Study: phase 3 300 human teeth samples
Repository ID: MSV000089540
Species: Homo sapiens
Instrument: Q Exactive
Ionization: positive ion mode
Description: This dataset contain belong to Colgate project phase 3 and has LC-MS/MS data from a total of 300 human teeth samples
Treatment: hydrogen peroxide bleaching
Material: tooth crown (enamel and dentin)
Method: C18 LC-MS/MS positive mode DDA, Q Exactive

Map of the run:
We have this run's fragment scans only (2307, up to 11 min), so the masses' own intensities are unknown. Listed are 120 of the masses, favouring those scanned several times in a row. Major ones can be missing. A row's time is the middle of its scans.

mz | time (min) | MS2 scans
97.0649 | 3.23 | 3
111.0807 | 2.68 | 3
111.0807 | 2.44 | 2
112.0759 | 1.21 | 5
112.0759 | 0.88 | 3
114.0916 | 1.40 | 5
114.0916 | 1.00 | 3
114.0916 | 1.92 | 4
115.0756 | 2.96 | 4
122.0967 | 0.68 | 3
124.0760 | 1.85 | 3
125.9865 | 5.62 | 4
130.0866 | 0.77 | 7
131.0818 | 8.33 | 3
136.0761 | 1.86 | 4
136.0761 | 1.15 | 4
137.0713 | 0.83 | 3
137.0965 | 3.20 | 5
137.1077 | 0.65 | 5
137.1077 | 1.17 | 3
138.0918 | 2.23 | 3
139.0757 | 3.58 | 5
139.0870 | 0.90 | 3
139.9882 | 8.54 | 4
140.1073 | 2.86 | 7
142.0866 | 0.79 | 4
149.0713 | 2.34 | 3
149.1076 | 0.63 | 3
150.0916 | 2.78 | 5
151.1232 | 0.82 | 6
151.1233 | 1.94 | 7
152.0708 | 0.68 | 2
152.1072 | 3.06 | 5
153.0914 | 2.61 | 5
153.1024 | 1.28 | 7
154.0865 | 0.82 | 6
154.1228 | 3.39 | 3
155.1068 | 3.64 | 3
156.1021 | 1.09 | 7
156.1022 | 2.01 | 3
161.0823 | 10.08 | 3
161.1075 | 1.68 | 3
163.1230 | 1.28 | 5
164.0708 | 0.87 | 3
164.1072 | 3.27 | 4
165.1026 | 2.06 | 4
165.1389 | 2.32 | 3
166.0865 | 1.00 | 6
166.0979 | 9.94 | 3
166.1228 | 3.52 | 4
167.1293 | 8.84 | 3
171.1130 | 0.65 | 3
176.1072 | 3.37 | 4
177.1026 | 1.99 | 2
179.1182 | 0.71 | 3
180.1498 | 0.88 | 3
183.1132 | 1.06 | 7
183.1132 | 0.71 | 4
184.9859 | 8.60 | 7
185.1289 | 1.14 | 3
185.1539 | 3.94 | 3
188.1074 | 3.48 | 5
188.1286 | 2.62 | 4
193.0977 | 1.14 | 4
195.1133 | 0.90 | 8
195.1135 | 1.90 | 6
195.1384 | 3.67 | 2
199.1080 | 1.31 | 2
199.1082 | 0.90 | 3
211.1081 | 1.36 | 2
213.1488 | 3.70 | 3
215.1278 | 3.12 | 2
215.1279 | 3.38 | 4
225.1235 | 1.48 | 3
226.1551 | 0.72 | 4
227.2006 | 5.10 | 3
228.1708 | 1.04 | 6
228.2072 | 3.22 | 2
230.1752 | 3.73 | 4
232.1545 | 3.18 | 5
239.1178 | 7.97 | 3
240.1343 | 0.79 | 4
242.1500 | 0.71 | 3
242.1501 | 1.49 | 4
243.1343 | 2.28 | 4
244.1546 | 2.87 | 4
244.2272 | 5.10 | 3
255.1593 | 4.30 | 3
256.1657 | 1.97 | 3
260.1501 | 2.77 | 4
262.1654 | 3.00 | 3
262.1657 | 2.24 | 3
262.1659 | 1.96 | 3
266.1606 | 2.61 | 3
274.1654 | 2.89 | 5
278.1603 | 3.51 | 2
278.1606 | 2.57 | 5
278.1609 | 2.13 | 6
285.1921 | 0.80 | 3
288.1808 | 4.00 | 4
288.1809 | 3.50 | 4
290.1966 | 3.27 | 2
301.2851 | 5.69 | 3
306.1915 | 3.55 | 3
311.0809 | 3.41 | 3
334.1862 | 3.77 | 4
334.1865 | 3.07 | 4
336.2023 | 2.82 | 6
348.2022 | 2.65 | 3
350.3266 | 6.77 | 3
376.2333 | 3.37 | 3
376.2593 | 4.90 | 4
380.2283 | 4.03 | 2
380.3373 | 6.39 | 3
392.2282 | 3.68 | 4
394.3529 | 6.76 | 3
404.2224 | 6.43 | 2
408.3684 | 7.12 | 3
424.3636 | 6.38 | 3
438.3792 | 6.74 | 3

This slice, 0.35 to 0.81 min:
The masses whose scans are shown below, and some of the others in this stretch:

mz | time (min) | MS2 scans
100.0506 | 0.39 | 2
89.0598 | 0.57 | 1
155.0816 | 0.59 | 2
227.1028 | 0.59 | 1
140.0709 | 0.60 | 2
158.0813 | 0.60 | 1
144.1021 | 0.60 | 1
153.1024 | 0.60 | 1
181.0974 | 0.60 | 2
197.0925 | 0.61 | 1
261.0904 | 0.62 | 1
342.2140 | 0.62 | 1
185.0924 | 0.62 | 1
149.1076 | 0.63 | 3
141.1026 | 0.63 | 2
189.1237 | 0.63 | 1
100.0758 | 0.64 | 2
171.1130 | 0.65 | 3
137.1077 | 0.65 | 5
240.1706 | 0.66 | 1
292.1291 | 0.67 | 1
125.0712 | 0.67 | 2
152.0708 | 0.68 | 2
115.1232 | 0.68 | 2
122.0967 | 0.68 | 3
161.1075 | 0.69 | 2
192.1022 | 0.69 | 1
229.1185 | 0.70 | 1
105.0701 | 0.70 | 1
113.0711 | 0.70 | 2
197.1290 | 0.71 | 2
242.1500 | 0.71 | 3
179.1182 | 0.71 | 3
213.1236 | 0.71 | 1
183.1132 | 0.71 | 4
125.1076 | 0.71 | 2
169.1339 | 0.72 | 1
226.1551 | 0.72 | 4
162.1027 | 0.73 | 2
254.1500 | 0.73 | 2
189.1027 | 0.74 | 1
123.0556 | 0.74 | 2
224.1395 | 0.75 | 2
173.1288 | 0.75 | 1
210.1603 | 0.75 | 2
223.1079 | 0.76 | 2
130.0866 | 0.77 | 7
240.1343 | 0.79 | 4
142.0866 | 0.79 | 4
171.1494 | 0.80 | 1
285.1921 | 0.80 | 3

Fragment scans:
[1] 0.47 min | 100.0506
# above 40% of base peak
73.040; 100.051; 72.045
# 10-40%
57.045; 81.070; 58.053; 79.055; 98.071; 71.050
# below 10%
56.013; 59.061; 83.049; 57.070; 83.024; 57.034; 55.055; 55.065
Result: C3H6N3O+; most likely C3H5N3O as [M+H]+. No structure assigned. (p = 0.96).
Fragment ions:
100.051 = C3H6N3O+ (precursor)
83.024 = C3H3N2O+
73.040 = C2H5N2O+
57.045 = C2H5N2+
56.013 = C2H2NO+

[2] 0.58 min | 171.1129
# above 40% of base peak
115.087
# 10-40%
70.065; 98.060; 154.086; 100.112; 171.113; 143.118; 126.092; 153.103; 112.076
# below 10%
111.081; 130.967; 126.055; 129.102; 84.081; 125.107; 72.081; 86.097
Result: Composition C8H15N2O2+; not identified further. (p = 1.00).
Fragment ions:
171.113 = C8H15N2O2+ (precursor)
154.086 = C8H12NO2+
153.103 = C8H13N2O+
143.118 = C7H15N2O+
129.102 = C6H13N2O+
126.092 = C7H12NO+
126.055 = C6H8NO2+
125.107 = C7H13N2+
115.087 = C5H11N2O+
112.076 = C6H10NO+
111.081 = C7H11O+
100.112 = C6H14N+
98.060 = C5H8NO+
86.097 = C5H12N+
84.081 = C5H10N+
72.081 = C4H10N+
70.065 = C4H8N+

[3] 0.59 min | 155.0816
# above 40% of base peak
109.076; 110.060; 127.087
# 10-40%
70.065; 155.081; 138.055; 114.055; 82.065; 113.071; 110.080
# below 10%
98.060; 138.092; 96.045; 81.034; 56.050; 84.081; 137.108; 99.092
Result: Composition C7H11N2O2+; not identified further. (p = 1.00).
Fragment ions:
155.081 = C7H11N2O2+ (precursor)
138.055 = C7H8NO2+
127.087 = C6H11N2O+
114.055 = C5H8NO2+
113.071 = C5H9N2O+
110.060 = C6H8NO+
109.076 = C6H9N2+
99.092 = C5H11N2+
98.060 = C5H8NO+
96.045 = C5H6NO+
84.081 = C5H10N+
82.065 = C5H8N+
81.034 = C5H5O+
70.065 = C4H8N+
56.050 = C3H6N+

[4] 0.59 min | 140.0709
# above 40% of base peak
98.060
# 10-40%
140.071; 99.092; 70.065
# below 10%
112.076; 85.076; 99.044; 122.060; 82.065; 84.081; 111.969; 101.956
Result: Composition C7H10NO2+; not identified further. (p = 0.98).
Fragment ions:
140.071 = C7H10NO2+ (precursor)
112.076 = C6H10NO+
98.060 = C5H8NO+
70.065 = C4H8N+

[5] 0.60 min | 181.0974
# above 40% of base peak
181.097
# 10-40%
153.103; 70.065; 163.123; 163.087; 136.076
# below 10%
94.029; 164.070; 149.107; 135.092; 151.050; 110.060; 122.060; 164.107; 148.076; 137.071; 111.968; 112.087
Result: Composition C9H13N2O2+; not identified further. (p = 0.99).
Fragment ions:
181.097 = C9H13N2O2+ (precursor)
164.070 = C9H10NO2+
163.087 = C9H11N2O+
153.103 = C8H13N2O+
151.050 = C7H7N2O2+
137.071 = C7H9N2O+
136.076 = C8H10NO+
135.092 = C8H11N2+
122.060 = C7H8NO+
110.060 = C6H8NO+
94.029 = C5H4NO+
70.065 = C4H8N+

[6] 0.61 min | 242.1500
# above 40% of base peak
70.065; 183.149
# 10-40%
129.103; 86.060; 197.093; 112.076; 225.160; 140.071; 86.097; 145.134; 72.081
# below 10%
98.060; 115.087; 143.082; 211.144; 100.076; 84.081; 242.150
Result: Ion formula probably C11H20N3O3+. (p = 0.75).
Fragment ions:
242.150 = C11H20N3O3+ (precursor)
197.093 = C9H13N2O3+
183.149 = C10H19N2O+
145.134 = C7H17N2O+
143.082 = C6H11N2O2+
140.071 = C7H10NO2+
129.103 = C6H13N2O+
115.087 = C5H11N2O+
112.076 = C6H10NO+
100.076 = C5H10NO+
98.060 = C5H8NO+
86.097 = C5H12N+
86.060 = C4H8NO+
84.081 = C5H10N+
72.081 = C4H10N+
70.065 = C4H8N+

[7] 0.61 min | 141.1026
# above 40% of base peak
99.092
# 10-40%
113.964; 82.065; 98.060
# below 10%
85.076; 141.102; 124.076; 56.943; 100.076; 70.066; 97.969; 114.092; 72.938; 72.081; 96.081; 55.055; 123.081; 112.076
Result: Composition C7H13N2O+; not identified further. (p = 0.99).
Fragment ions:
141.102 = C7H13N2O+ (precursor)
124.076 = C7H10NO+
114.092 = C6H12NO+
100.076 = C5H10NO+
99.092 = C5H11N2+
98.060 = C5H8NO+
85.076 = C4H9N2+
82.065 = C5H8N+
70.066 = C4H8N+

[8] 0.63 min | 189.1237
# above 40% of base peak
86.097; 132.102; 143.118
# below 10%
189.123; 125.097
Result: C8H17N2O3+; most likely C8H16N2O3 as [M+H]+. No structure assigned. (p = 0.98). Likely class: Carboxylic acids and derivatives.
Fragment ions:
189.123 = C8H17N2O3+ (precursor)
143.118 = C7H15N2O+
132.102 = C6H14NO2+
86.097 = C5H12N+
Possible structures for C8H16N2O3 [M+H]+ (probability):
Gly-Ile, CCC(C)C(NC(=O)CN)C(=O)O 0.16
Gly-Leu, CC(C)CC(NC(=O)CN)C(=O)O 0.12
none of these 0.72

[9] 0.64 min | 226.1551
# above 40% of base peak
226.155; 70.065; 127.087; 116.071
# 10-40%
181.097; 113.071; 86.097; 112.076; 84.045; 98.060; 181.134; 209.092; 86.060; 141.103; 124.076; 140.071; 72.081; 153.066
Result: Composition C11H20N3O2+; not identified further. (p = 0.91).
Fragment ions:
226.155 = C11H20N3O2+ (precursor)
181.134 = C10H17N2O+
181.097 = C9H13N2O2+
153.066 = C7H9N2O2+
141.103 = C7H13N2O+
140.071 = C7H10NO2+
127.087 = C6H11N2O+
124.076 = C7H10NO+
116.071 = C5H10NO2+
113.071 = C5H9N2O+
112.076 = C6H10NO+
98.060 = C5H8NO+
86.097 = C5H12N+
86.060 = C4H8NO+
84.045 = C4H6NO+
72.081 = C4H10N+
70.065 = C4H8N+

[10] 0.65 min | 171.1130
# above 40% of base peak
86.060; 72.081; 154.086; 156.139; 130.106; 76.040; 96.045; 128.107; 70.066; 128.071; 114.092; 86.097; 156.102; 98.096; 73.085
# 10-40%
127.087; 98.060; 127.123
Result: Composition C8H15N2O2+; not identified further. (p = 0.96).
Fragment ions:
154.086 = C8H12NO2+
128.107 = C7H14NO+
128.071 = C6H10NO2+
127.123 = C7H15N2+
127.087 = C6H11N2O+
114.092 = C6H12NO+
98.096 = C6H12N+
98.060 = C5H8NO+
96.045 = C5H6NO+
86.097 = C5H12N+
86.060 = C4H8NO+
76.040 = C2H6NO2+
72.081 = C4H10N+
70.066 = C4H8N+

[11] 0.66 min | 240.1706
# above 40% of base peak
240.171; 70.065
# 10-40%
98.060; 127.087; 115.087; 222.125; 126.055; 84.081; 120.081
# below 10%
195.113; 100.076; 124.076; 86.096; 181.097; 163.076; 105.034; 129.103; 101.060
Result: Ion formula probably C12H22N3O2+. (p = 0.69).
Fragment ions:
240.171 = C12H22N3O2+ (precursor)
195.113 = C10H15N2O2+
181.097 = C9H13N2O2+
129.103 = C6H13N2O+
127.087 = C6H11N2O+
126.055 = C6H8NO2+
124.076 = C7H10NO+
120.081 = C8H10N+
115.087 = C5H11N2O+
105.034 = C7H5O+
101.060 = C5H9O2+
100.076 = C5H10NO+
98.060 = C5H8NO+
86.096 = C5H12N+
84.081 = C5H10N+
70.065 = C4H8N+

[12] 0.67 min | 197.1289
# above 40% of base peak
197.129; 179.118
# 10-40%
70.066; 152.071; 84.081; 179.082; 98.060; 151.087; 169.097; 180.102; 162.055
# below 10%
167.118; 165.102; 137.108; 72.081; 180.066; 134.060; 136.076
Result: Composition C10H17N2O2+; not identified further. (p = 0.97).
Fragment ions:
197.129 = C10H17N2O2+ (precursor)
180.102 = C10H14NO2+
179.118 = C10H15N2O+
169.097 = C8H13N2O2+
167.118 = C9H15N2O+
165.102 = C9H13N2O+
152.071 = C8H10NO2+
151.087 = C8H11N2O+
137.108 = C8H13N2+
136.076 = C8H10NO+
134.060 = C8H8NO+
98.060 = C5H8NO+
84.081 = C5H10N+
72.081 = C4H10N+
70.066 = C4H8N+

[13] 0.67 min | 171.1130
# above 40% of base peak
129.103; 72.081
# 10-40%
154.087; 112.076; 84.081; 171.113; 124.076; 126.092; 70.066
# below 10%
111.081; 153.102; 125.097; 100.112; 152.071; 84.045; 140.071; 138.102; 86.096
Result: Composition C8H15N2O2+; not identified further. (p = 1.00).
Fragment ions:
171.113 = C8H15N2O2+ (precursor)
154.087 = C8H12NO2+
153.102 = C8H13N2O+
140.071 = C7H10NO2+
129.103 = C6H13N2O+
126.092 = C7H12NO+
124.076 = C7H10NO+
112.076 = C6H10NO+
111.081 = C7H11O+
100.112 = C6H14N+
86.096 = C5H12N+
84.081 = C5H10N+
84.045 = C4H6NO+
72.081 = C4H10N+
70.066 = C4H8N+

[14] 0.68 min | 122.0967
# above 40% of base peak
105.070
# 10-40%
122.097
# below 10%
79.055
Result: Composition C8H12N+; not identified further. (p = 1.00). Likely class: Benzene and substituted derivatives.
Fragment ions:
122.097 = C8H12N+ (precursor)
105.070 = C8H9+

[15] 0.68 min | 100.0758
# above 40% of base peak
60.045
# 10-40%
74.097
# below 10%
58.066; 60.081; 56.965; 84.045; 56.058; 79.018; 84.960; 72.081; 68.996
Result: Composition C5H10NO+; not identified further. (p = 0.97).
Fragment ions:
60.045 = C2H6NO+
58.066 = C3H8N+

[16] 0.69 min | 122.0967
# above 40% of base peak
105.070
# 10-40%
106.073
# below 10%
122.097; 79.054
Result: Composition C8H12N+; not identified further. (p = 1.00).
Fragment ions:
122.097 = C8H12N+ (precursor)
105.070 = C8H9+

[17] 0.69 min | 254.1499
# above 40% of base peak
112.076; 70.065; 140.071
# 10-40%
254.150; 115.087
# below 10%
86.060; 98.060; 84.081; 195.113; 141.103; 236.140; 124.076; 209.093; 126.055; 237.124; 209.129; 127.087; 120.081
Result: C12H20N3O3+; most likely C12H19N3O3 as [M+H]+. No structure assigned. (p = 0.91).
Fragment ions:
254.150 = C12H20N3O3+ (precursor)
237.124 = C12H17N2O3+
236.140 = C12H18N3O2+
209.129 = C11H17N2O2+
209.093 = C10H13N2O3+
195.113 = C10H15N2O2+
141.103 = C7H13N2O+
140.071 = C7H10NO2+
127.087 = C6H11N2O+
126.055 = C6H8NO2+
124.076 = C7H10NO+
115.087 = C5H11N2O+
112.076 = C6H10NO+
98.060 = C5H8NO+
86.060 = C4H8NO+
84.081 = C5H10N+
70.065 = C4H8N+
Possible structures for C12H19N3O3 [M+H]+ (probability):
CC(=O)N1CCCC1C(=O)N1CCCC1C(N)=O 0.49
CC=C(NC(=O)C1CCCN1C(C)=O)C(=O)NC 0.03
none of these 0.48

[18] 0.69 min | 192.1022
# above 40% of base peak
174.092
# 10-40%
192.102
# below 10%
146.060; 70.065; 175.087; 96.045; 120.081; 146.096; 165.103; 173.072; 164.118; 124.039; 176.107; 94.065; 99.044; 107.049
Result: Composition C11H14NO2+; not identified further. (p = 0.99).
Fragment ions:
192.102 = C11H14NO2+ (precursor)
174.092 = C11H12NO+
146.096 = C10H12N+
146.060 = C9H8NO+
120.081 = C8H10N+
96.045 = C5H6NO+
70.065 = C4H8N+

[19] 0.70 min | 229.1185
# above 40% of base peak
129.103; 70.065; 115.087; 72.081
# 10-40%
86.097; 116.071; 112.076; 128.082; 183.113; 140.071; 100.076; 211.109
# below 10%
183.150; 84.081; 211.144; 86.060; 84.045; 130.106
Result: C10H17N2O4+; most likely C10H16N2O4 as [M+H]+. No structure assigned. (p = 0.99). Likely class: Carboxylic acids and derivatives.
Fragment ions:
211.109 = C10H15N2O3+
183.113 = C9H15N2O2+
140.071 = C7H10NO2+
129.103 = C6H13N2O+
116.071 = C5H10NO2+
115.087 = C5H11N2O+
112.076 = C6H10NO+
100.076 = C5H10NO+
86.097 = C5H12N+
86.060 = C4H8NO+
84.081 = C5H10N+
84.045 = C4H6NO+
72.081 = C4H10N+
70.065 = C4H8N+

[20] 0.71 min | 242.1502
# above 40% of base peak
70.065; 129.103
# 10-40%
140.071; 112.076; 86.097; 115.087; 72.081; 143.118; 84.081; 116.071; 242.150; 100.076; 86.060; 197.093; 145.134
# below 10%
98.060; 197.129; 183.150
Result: Ion formula probably C11H20N3O3+. (p = 0.75).
Fragment ions:
242.150 = C11H20N3O3+ (precursor)
197.129 = C10H17N2O2+
197.093 = C9H13N2O3+
183.150 = C10H19N2O+
145.134 = C7H17N2O+
143.118 = C7H15N2O+
140.071 = C7H10NO2+
129.103 = C6H13N2O+
116.071 = C5H10NO2+
115.087 = C5H11N2O+
112.076 = C6H10NO+
100.076 = C5H10NO+
98.060 = C5H8NO+
86.097 = C5H12N+
86.060 = C4H8NO+
84.081 = C5H10N+
72.081 = C4H10N+
70.065 = C4H8N+

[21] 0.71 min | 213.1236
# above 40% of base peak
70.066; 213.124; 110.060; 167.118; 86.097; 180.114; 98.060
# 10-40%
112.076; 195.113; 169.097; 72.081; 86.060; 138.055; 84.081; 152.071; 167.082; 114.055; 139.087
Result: C10H17N2O3+; most likely C10H16N2O3 as [M+H]+. No structure assigned. (p = 0.93).
Fragment ions:
213.124 = C10H17N2O3+ (precursor)
195.113 = C10H15N2O2+
169.097 = C8H13N2O2+
167.118 = C9H15N2O+
167.082 = C8H11N2O2+
152.071 = C8H10NO2+
139.087 = C7H11N2O+
138.055 = C7H8NO2+
114.055 = C5H8NO2+
112.076 = C6H10NO+
110.060 = C6H8NO+
98.060 = C5H8NO+
86.097 = C5H12N+
86.060 = C4H8NO+
84.081 = C5H10N+
72.081 = C4H10N+
70.066 = C4H8N+

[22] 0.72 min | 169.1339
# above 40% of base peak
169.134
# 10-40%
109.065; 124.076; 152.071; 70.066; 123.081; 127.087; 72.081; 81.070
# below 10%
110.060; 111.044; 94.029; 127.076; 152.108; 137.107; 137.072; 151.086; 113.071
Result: Composition C9H17N2O+; not identified further. May be an in-source fragment. (p = 0.99).
Fragment ions:
169.134 = C9H17N2O+ (precursor)
152.108 = C9H14NO+
137.107 = C8H13N2+
127.087 = C6H11N2O+
124.076 = C7H10NO+
123.081 = C8H11O+
113.071 = C5H9N2O+
110.060 = C6H8NO+
109.065 = C7H9O+
81.070 = C6H9+
72.081 = C4H10N+
70.066 = C4H8N+

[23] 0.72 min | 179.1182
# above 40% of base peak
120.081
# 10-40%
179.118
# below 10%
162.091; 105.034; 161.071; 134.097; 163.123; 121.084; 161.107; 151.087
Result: Composition C10H15N2O+; not identified further. May be an in-source fragment. (p = 1.00).
Fragment ions:
179.118 = C10H15N2O+ (precursor)
162.091 = C10H12NO+
134.097 = C9H12N+
120.081 = C8H10N+
105.034 = C7H5O+

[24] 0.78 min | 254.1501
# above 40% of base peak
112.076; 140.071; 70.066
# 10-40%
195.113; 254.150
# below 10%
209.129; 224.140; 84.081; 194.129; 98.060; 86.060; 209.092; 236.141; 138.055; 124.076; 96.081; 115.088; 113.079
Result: C12H20N3O3+; most likely C12H19N3O3 as [M+H]+. No structure assigned. (p = 0.90).
Fragment ions:
254.150 = C12H20N3O3+ (precursor)
236.141 = C12H18N3O2+
224.140 = C11H18N3O2+
209.129 = C11H17N2O2+
209.092 = C10H13N2O3+
195.113 = C10H15N2O2+
194.129 = C10H16N3O+
140.071 = C7H10NO2+
138.055 = C7H8NO2+
124.076 = C7H10NO+
112.076 = C6H10NO+
98.060 = C5H8NO+
86.060 = C4H8NO+
84.081 = C5H10N+
70.066 = C4H8N+
Possible structures for C12H19N3O3 [M+H]+ (probability):
CC(=O)N1CCCC1C(=O)N1CCCC1C(N)=O 0.49
CC=C(NC(=O)C1CCCN1C(C)=O)C(=O)NC 0.03
none of these 0.48

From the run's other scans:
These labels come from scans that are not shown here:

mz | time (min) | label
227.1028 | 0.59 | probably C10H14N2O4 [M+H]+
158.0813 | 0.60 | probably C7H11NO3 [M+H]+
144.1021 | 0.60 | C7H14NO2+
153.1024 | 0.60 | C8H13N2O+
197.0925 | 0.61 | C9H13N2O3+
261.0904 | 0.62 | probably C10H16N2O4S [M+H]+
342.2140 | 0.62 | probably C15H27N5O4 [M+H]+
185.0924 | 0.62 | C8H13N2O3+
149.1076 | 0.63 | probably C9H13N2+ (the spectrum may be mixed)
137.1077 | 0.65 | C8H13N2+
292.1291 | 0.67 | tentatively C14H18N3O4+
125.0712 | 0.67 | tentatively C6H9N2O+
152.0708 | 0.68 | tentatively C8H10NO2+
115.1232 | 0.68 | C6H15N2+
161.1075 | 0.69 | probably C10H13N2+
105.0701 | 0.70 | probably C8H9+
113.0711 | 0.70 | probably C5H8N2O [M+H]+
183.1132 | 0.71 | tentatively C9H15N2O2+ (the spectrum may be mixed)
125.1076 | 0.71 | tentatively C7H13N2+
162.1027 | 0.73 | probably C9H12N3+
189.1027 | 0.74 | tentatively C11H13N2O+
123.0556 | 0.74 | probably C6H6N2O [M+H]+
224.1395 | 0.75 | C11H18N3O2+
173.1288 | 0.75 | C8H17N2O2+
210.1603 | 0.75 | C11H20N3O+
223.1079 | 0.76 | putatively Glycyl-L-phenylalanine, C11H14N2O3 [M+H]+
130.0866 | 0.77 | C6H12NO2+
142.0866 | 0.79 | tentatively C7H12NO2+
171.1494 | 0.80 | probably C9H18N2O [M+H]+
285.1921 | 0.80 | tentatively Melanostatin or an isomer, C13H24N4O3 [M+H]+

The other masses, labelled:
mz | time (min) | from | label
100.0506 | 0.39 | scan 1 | probably C3H5N3O [M+H]+
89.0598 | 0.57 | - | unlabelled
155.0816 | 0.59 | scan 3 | C7H11N2O2+
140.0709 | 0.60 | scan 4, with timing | probably [M+H-H2O]+ of the molecule that gives 158.0813 (C7H11NO3)
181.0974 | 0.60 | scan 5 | C9H13N2O2+
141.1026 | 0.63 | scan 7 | C7H13N2O+
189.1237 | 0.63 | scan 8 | probably C8H16N2O3 [M+H]+
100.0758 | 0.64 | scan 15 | C5H10NO+
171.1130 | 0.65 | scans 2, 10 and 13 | C8H15N2O2+
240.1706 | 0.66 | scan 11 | tentatively C12H22N3O2+
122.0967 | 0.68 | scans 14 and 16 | C8H12N+
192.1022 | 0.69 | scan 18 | C11H14NO2+
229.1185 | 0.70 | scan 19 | probably C10H16N2O4 [M+H]+
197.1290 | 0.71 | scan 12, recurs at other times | C10H17N2O2+ (perhaps background, or a peak's tail)
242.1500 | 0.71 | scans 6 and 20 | tentatively C11H20N3O3+
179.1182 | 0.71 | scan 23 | C10H15N2O+
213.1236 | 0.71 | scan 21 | probably C10H16N2O3 [M+H]+
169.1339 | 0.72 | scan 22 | C9H17N2O+
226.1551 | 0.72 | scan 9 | C11H20N3O2+
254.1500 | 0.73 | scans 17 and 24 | probably C12H19N3O3 [M+H]+
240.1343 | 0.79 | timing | probably [M+NH4]+ of the molecule that gives 223.1079 (putatively Glycyl-L-phenylalanine)

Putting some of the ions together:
- At 0.60 min, 2 masses probably come from one molecule, C7H11NO3: 158.0813 [M+H]+ and 140.0709 [M+H-H2O]+.
- At 0.76 min, 2 masses probably come from one molecule, putatively Glycyl-L-phenylalanine (C11H14N2O3): 223.1079 [M+H]+ and 240.1343 [M+NH4]+.